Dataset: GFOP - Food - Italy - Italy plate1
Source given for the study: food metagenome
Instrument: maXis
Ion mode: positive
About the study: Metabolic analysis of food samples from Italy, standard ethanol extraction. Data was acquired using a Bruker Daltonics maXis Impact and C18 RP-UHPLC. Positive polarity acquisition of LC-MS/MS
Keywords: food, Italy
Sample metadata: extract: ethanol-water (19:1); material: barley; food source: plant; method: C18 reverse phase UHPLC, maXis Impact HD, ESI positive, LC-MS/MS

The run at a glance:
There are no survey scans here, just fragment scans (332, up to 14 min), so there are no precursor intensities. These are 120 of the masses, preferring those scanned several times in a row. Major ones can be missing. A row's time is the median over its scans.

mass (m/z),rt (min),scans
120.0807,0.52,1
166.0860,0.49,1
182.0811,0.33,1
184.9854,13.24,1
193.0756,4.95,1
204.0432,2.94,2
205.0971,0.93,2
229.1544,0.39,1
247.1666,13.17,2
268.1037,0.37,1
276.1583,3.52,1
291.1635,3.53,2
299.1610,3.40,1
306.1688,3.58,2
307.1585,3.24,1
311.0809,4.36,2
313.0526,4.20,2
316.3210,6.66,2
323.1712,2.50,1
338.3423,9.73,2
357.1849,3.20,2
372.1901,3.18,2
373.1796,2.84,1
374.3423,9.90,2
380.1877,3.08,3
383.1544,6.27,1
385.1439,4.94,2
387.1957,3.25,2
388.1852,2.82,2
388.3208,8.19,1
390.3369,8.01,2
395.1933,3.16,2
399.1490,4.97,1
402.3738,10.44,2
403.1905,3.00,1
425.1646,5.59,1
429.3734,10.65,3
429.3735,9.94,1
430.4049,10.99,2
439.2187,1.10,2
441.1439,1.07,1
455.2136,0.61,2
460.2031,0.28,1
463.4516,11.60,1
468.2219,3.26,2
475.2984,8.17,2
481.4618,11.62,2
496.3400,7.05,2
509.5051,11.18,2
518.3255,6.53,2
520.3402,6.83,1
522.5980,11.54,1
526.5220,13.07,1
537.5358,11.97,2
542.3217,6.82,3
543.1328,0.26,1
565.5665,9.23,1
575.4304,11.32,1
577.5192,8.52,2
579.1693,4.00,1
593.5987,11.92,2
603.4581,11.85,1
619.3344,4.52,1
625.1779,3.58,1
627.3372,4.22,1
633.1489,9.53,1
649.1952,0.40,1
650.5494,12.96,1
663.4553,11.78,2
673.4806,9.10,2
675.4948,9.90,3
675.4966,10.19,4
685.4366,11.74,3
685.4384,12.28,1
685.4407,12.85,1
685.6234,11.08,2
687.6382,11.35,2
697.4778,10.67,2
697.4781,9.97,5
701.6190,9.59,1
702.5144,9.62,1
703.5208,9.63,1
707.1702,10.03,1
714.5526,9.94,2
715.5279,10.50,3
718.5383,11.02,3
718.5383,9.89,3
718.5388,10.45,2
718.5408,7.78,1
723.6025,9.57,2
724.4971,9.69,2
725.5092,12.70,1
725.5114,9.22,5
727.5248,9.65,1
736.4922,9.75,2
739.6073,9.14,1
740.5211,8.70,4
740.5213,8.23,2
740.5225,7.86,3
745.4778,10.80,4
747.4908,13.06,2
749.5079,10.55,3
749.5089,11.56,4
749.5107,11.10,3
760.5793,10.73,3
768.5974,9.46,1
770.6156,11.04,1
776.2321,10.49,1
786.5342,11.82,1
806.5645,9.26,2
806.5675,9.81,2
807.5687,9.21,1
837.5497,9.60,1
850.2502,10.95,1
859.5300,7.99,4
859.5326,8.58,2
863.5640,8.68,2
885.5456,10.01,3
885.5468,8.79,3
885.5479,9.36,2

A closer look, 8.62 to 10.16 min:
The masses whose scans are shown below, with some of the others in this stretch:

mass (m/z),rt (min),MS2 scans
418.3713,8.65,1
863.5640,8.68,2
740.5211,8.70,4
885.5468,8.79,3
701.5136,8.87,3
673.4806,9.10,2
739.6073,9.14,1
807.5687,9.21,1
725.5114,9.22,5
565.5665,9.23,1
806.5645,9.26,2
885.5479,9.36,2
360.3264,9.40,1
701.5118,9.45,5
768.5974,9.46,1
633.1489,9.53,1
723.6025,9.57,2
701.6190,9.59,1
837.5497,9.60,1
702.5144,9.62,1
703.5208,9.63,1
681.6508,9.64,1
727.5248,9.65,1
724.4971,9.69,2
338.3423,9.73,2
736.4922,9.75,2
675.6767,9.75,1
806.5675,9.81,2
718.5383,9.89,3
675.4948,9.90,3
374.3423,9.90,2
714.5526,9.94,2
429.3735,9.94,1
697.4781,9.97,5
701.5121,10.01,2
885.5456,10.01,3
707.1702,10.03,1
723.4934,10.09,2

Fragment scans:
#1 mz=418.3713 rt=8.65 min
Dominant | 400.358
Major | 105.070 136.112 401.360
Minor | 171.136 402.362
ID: Low-mass fragments fit 136.112 C9H14N+, 105.070 C8H9+. No confident formula. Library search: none.

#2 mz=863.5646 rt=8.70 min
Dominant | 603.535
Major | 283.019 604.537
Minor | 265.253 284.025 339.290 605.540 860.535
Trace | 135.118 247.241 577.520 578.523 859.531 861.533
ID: Likely the lipid PI 36:2 (C45H83O13P, [M+H]+). Another ion of the same compound would help confirm this.
Annotated peaks:
  603.535 C39H71O4+
  577.520 C37H69O4+
  339.290 C21H39O3+
  265.253 C18H33O+

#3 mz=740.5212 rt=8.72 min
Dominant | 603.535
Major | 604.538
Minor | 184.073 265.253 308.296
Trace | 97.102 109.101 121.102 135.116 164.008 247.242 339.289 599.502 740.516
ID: Best ion formula, uncertain: C41H75NO8P+.
Annotated peaks:
  740.516 C41H75NO8P+ (precursor)
  603.535 C39H71O4+
  339.289 C21H39O3+
  308.296 C20H38NO+
  265.253 C18H33O+
  184.073 C5H15NO4P+

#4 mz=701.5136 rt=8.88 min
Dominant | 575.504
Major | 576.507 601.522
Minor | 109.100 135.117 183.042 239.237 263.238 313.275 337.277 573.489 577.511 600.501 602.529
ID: Tentatively CCCCCC=CCC=CCCCCCCCC(=O)OCC(COP(=O)(O)OCC)OC(=O)CCCCCCCCCCCCCCC or a related isomer (C39H73O8P, [M+H]+). Class: Glycerophospholipids.
Annotated peaks:
  602.529 C39H70O4+•
  601.522 C39H69O4+
  575.504 C37H67O4+
  573.489 C37H65O4+
  313.275 C19H37O3+
  263.238 C18H31O+
  239.237 C16H31O+
  183.042 C5H12O5P+
  135.117 C10H15+
  109.100 C8H13+

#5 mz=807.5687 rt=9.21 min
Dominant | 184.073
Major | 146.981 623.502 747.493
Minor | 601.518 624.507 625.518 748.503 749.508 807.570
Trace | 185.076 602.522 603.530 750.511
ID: A weak lead: PC 38:6, C46H80NO8P, [M+H]+. What was isolated is the M+1 isotope of that ion.

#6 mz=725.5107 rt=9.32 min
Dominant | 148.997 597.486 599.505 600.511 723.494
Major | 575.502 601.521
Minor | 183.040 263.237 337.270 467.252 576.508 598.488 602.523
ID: Tentatively CCCCCC=CCC=CCCCCCCCC(=O)OCC(COP(=O)(O)OCC)OC(=O)CCCCCCCC=CCC=CCCCCC or a related isomer (C41H73O8P, [M+H]+).

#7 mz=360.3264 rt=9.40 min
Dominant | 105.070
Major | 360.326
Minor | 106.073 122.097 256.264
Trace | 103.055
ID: [M+H]+, C24H41NO, CCCCCCCCCCCCCCCC(=O)NCCc1ccccc1, C16 0 N-Acyl 2-phenylethylamine [level 2] Chain, branch and double-bond positions are not determined.
Annotated peaks:
  360.326 C24H42NO+ (precursor)
  256.264 C16H34NO+
  122.097 C8H12N+
  105.070 C8H9+
  103.055 C8H7+

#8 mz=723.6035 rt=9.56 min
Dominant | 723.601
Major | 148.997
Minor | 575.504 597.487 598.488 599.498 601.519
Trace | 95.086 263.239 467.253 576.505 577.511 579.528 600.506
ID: Best ion formula, uncertain: C44H80N2NaO4+. Another ion of the same compound would help confirm this.

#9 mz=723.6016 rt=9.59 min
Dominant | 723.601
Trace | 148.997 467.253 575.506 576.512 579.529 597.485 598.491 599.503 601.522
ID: Best ion formula, uncertain: C44H80N2NaO4+. Another ion of the same compound would help confirm this.
Annotated peaks:
  723.601 C44H80N2NaO4+ (precursor)
  575.506 C37H67O4+

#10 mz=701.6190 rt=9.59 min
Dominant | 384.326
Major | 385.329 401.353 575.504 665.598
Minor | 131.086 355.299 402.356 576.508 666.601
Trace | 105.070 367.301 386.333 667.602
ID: Best ion formula, uncertain: C44H81N2O4+. Class: Fatty Acyls.
Chance of each structure for C44H80N2O4 [M+H]+:
  28% CCCCCCC(O)CCCCCCCCCCC(=O)NCc1cccc(CNC(=O)CCCCCCCCCCC(O)CCCCCC)c1
  17% CCCCCCC(O)CCCCCCCCCCC(=O)NCc1ccc(CNC(=O)CCCCCCCCCCC(O)CCCCCC)cc1
  3% CCCCCCCC(O)CCCCCCCCCC(=O)NCc1cccc(CNC(=O)CCCCCCCCCC(O)CCCCCCC)c1
  52% none of these
Annotated peaks:
  665.598 C44H77N2O2+ (2 H2O lost)
  575.504 C37H67O4+
  401.353 C26H45N2O+
  384.326 C26H42NO+
  355.299 C25H39O+
  131.086 C10H11+

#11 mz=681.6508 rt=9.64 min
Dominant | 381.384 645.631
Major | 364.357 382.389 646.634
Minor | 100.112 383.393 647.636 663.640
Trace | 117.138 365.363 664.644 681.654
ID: Tentatively CCCCCCC(O)CCCCCCCCCCC(=O)NCCCCCCNC(=O)CCCCCCCCCCC(O)CCCCCC or a related isomer (C42H84N2O4, [M+H]+). Class: Fatty Acyls.
Annotated peaks:
  681.654 C42H85N2O4+ (precursor)
  663.640 C42H83N2O3+ (H2O lost)
  645.631 C42H81N2O2+ (2 H2O lost)
  381.384 C24H49N2O+
  364.357 C24H46NO+
  100.112 C6H14N+

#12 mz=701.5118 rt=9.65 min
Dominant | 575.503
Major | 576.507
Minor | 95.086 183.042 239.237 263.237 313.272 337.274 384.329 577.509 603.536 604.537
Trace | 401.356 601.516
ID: Tentatively CCCCCC=CCC=CCCCCCCCC(=O)OCC(COP(=O)(O)OCC)OC(=O)CCCCCCCCCCCCCCC or a related isomer (C39H73O8P, [M+H]+). Class: Glycerophospholipids.
Annotated peaks:
  603.536 C39H71O4+ (H3PO4 lost)
  601.516 C39H69O4+
  575.503 C37H67O4+
  337.274 C21H37O3+
  313.272 C19H37O3+
  263.237 C18H31O+
  239.237 C16H31O+
  183.042 C5H12O5P+
  95.086 C7H11+

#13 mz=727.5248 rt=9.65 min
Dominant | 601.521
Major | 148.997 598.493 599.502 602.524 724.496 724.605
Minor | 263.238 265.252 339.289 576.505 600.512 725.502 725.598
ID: Tentatively CCCCCC=CCC=CCCCCCCCC(=O)OC(COC(=O)CCCCCCCC=CCCCCCCCC)COP(=O)(O)OCC or a related isomer (C41H75O8P, [M+H]+).
Annotated peaks:
  601.521 C39H69O4+
  600.512 C39H68O4+•
  599.502 C39H67O4+
  598.493 C39H66O4+•
  339.289 C21H39O3+
  265.252 C18H33O+
  263.238 C18H31O+

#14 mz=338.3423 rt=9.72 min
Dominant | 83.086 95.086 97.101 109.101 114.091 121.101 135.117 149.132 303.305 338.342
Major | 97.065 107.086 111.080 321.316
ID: C22H43NO, seen as [M+H]+: FA 22:1 amide. Double-bond position and branching are not determined. Class: fatty acid amide.
Annotated peaks:
  338.342 C22H44NO+ (precursor)
  321.316 C22H41O+ (NH3 lost)
  303.305 C22H39+ (H2O + NH3 lost)
  149.132 C11H17+
  135.117 C10H15+
  121.101 C9H13+
  114.091 C6H12NO+
  111.080 C7H11O+
  109.101 C8H13+
  107.086 C8H11+
  97.101 C7H13+
  97.065 C6H9O+
  95.086 C7H11+
  83.086 C6H11+

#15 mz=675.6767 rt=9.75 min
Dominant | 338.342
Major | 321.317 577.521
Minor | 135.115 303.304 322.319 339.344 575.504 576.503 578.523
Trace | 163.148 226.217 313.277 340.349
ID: Elutes with scan 14, and together they fit one molecule, C22H43NO, as [M+H]+ there and [2M+H]+ here. So this ion is probably C44H87N2O2+.
Annotated peaks:
  338.342 C22H44NO+
  303.304 C22H39+
  163.148 C12H19+

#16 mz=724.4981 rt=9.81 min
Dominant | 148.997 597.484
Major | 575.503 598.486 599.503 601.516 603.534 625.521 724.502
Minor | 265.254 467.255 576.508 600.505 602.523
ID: Best ion formula, uncertain: C41H72O8P+. What was isolated is the M+1 isotope of that ion.

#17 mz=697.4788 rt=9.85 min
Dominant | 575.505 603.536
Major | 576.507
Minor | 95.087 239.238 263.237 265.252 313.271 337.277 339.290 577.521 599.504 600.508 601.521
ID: Ion C39H70O8P+, likely [M+H]+ of C39H69O8P; structure open. Class: Glycerophospholipids. This scan alone may not settle the call.
Annotated peaks:
  601.521 C39H69O4+ (HO4P lost)
  599.504 C39H67O4+ (H3PO4 lost)
  577.521 C37H69O4+
  575.505 C37H67O4+
  339.290 C21H39O3+
  265.252 C18H33O+
  263.237 C18H31O+
  239.238 C16H31O+

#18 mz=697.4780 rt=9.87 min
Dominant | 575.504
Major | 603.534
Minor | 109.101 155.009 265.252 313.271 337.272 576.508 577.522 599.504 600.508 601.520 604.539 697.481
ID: Ion C39H70O8P+, likely [M+H]+ of C39H69O8P; structure open. Class: Glycerophospholipids. This scan alone may not settle the call.
Annotated peaks:
  601.520 C39H69O4+ (HO4P lost)
  599.504 C39H67O4+ (H3PO4 lost)
  577.522 C37H69O4+
  575.504 C37H67O4+
  265.252 C18H33O+
  109.101 C8H13+

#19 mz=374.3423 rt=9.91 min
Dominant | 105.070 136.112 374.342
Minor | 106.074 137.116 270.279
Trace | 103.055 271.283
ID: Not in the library, but it fragments like C16 0 N-Acyl 2-phenylethylamine (CCCCCCCCCCCCCCCC(=O)NCCc1ccccc1) offset by +14.0157 = +CH2. (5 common, 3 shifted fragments) So [M+H]+ of C25H43NO. Suggests one more CH2 (methylated form or homolog).
Annotated peaks:
  374.342 C25H44NO+ (precursor)
  270.279 C17H36NO+
  136.112 C9H14N+
  105.070 C8H9+
  103.055 C8H7+

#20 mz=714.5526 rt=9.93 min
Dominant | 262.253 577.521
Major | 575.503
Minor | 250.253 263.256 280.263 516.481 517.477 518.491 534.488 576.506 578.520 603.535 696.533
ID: A weak lead: HexCer 34:2;O3, C40H75NO9, [M+H]+.
Annotated peaks:
  603.535 C39H71O4+
  577.521 C37H69O4+
  575.503 C37H67O4+
  534.488 C34H64NO3+
  518.491 C34H64NO2+
  517.477 C38H61+
  516.481 C34H62NO2+
  280.263 C18H34NO+
  262.253 C18H32N+
  250.253 C17H32N+

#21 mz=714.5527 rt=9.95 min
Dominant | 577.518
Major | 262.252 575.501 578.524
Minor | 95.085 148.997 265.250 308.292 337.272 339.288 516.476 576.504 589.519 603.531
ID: Ion C40H76NO9+, likely [M+H]+ of C40H75NO9; structure open. Class: Sphingolipids. This scan alone may not settle the call.
Annotated peaks:
  589.519 C38H69O4+
  577.518 C37H69O4+
  575.501 C37H67O4+
  516.476 C34H62NO2+
  339.288 C21H39O3+
  337.272 C21H37O3+
  262.252 C18H32N+
  95.085 C7H11+

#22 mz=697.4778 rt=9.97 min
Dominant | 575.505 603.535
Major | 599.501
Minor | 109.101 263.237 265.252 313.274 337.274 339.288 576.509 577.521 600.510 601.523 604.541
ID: Ion C39H70O8P+, likely [M+H]+ of C39H69O8P; structure open. This scan alone may not settle the call.
Annotated peaks:
  600.510 C39H68O4+•
  599.501 C39H67O4+ (H3PO4 lost)
  577.521 C37H69O4+
  575.505 C37H67O4+
  339.288 C21H39O3+
  337.274 C21H37O3+
  313.274 C19H37O3+
  265.252 C18H33O+
  263.237 C18H31O+
  109.101 C8H13+

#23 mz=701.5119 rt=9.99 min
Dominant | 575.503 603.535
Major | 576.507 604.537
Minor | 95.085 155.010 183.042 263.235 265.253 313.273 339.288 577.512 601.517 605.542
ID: Tentatively CCCCCC=CCC=CCCCCCCCC(=O)OCC(COP(=O)(O)OCC)OC(=O)CCCCCCCCCCCCCCC or a related isomer (C39H73O8P, [M+H]+). Class: Glycerophospholipids.
Annotated peaks:
  603.535 C39H71O4+ (H3PO4 lost)
  601.517 C39H69O4+
  575.503 C37H67O4+
  339.288 C21H39O3+
  313.273 C19H37O3+
  265.253 C18H33O+
  183.042 C5H12O5P+
  155.010 C3H8O5P+
  95.085 C7H11+

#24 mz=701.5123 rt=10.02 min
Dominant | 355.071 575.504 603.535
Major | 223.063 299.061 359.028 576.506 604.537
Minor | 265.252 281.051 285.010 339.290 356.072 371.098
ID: Mass differences fit H3PO4 to 603.535. No confident formula. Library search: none.

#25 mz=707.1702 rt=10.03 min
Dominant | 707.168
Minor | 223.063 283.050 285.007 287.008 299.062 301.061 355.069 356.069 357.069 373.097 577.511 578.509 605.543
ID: Reads as siloxane background ion. This scan alone may not settle the call.

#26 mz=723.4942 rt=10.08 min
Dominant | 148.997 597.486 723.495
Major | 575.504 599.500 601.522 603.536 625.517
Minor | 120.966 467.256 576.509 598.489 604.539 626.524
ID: Ion C39H73NaO8P+, likely [M+Na]+ of C39H73O8P; structure open. Class: Glycerophospholipids.
Chance of each structure for C39H73O8P [M+Na]+:
  23% 1-palmitoyl-2-linoleoyl-glycero-3-phosphoethanol, CCCCCC=CCC=CCCCCCCCC(=O)OC(COC(=O)CCCCCCCCCCCCCCC)COP(=O)(O)OCC
  11% CCCCCC=CCC=CCCCCCCCC(=O)OCC(COP(=O)(O)OCC)OC(=O)CCCCCCCCCCCCCCC
  8% CCCCCC=CCC=CCCCCCCCC(=O)OC(COC(=O)C(C)CCCCCCCCCCCCC)COP(=O)(O)OCC
  4% CCCCC=CCC=CCCCCCCCC(=O)OC(COC(=O)CCCCCCCCCCCCCCCC)COP(=O)(O)OCC
  3% CCCCCCC=CCC=CCCCCCCCC(=O)OC(COC(=O)CCCCCCCCCCCCCC)COP(=O)(O)OCC
  51% none of these
Annotated peaks:
  723.495 C39H73NaO8P+ (precursor)
  626.524 C39H71NaO4+•
  625.517 C39H70NaO4+ (H3PO4 lost)
  603.536 C37H72NaO4+
  599.500 C37H68NaO4+
  467.256 C23H41NaO6P+
  148.997 C2H7NaO4P+

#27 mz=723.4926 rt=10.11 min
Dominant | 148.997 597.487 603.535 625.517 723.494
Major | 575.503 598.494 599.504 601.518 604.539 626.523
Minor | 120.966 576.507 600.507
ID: Best ion formula, uncertain: C41H72O8P+. This scan alone may not settle the call.

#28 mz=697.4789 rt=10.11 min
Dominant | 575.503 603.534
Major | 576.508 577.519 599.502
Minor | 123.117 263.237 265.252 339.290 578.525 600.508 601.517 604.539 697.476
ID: Best ion formula, uncertain: C37H71NaO8P+.
Annotated peaks:
  601.517 C37H70NaO4+ (HO4P lost)
  599.502 C37H68NaO4+ (H3PO4 lost)
  577.519 C35H70NaO4+
  575.503 C35H68NaO4+
  339.290 C21H39O3+
  263.237 C18H31O+
  123.117 C9H15+

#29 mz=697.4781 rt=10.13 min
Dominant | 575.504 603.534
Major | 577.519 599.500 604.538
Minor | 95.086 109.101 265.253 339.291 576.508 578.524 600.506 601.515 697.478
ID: Best ion formula, uncertain: C37H71NaO8P+.
Annotated peaks:
  697.478 C37H71NaO8P+ (precursor)
  601.515 C37H70NaO4+ (HO4P lost)
  599.500 C37H68NaO4+ (H3PO4 lost)
  577.519 C35H70NaO4+
  575.504 C35H68NaO4+
  339.291 C21H39O3+
  265.253 C18H33O+
  109.101 C8H13+
  95.086 C7H11+

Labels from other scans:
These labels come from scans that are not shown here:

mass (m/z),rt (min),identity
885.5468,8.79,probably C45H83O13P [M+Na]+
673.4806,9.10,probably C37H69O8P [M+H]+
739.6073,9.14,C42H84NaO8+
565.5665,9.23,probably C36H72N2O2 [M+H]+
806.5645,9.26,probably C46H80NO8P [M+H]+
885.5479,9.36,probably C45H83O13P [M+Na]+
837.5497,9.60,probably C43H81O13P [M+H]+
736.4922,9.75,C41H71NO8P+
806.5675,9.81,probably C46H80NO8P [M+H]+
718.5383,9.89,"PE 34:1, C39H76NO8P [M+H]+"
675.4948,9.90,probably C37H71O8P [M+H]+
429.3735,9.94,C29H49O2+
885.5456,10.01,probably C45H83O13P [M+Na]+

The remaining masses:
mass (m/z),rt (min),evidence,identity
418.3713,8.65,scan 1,unassigned
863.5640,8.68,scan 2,"likely PI 36:2, C45H83O13P [M+H]+"
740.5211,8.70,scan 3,tentatively C41H75NO8P+
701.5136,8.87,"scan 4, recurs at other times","tentatively CCCCCC=CCC=CCCCCCCCC(=O)OCC(COP(=O)(O)OCC)OC(=O)CCCCCCCCCCCCCCC or an isomer, C39H73O8P [M+H]+ (perhaps background, or a peak's tail)"
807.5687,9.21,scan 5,perhaps an isotope peak of C46H81NO8P+
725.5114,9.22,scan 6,"tentatively CCCCCC=CCC=CCCCCCCCC(=O)OCC(COP(=O)(O)OCC)OC(=O)CCCCCCCC=CCC=CCCCCC or an isomer, C41H73O8P [M+H]+"
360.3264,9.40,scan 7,"putatively C16 0 N-Acyl 2-phenylethylamine or an isomer, C24H41NO [M+H]+"
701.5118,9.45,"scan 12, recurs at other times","tentatively CCCCCC=CCC=CCCCCCCCC(=O)OCC(COP(=O)(O)OCC)OC(=O)CCCCCCCCCCCCCCC or an isomer, C39H73O8P [M+H]+ (perhaps background, or a peak's tail)"
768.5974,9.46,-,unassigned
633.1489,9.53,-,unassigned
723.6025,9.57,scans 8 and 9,tentatively C44H80N2NaO4+
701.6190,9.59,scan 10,tentatively C44H81N2O4+
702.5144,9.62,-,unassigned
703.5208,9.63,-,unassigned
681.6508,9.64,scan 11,"tentatively CCCCCCC(O)CCCCCCCCCCC(=O)NCCCCCCNC(=O)CCCCCCCCCCC(O)CCCCCC or an isomer, C42H84N2O4 [M+H]+, usually a lab contaminant"
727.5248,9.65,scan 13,"tentatively CCCCCC=CCC=CCCCCCCCC(=O)OC(COC(=O)CCCCCCCC=CCCCCCCCC)COP(=O)(O)OCC or an isomer, C41H75O8P [M+H]+"
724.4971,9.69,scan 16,perhaps an isotope peak of C41H72O8P+
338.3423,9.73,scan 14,"putatively FA 22:1 amide, C22H43NO [M+H]+, usually a lab contaminant"
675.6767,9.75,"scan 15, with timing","probably [2M+H]+ of the molecule that gives 338.3423 (putatively FA 22:1 amide), usually a lab contaminant"
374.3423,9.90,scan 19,probably C25H43NO [M+H]+
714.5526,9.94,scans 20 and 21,"tentatively HexCer 34:2;O3, C40H75NO9 [M+H]+"
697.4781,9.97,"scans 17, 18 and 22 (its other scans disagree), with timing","probably C39H69O8P [M+H]+, though it may just be [M+Na]+ of the molecule that gives 675.4948 (C37H71O8P)"
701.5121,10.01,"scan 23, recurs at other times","tentatively CCCCCC=CCC=CCCCCCCCC(=O)OCC(COP(=O)(O)OCC)OC(=O)CCCCCCCCCCCCCCC or an isomer, C39H73O8P [M+H]+ (perhaps background, or a peak's tail)"
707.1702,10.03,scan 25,probably a siloxane background ion
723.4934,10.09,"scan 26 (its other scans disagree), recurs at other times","probably C39H73O8P [M+Na]+ (perhaps background, or a peak's tail)"

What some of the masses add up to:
- At 9.73 min, 2 masses probably come from one molecule, putatively FA 22:1 amide (C22H43NO), usually a lab contaminant: 338.3423 [M+H]+ and 675.6767 [2M+H]+.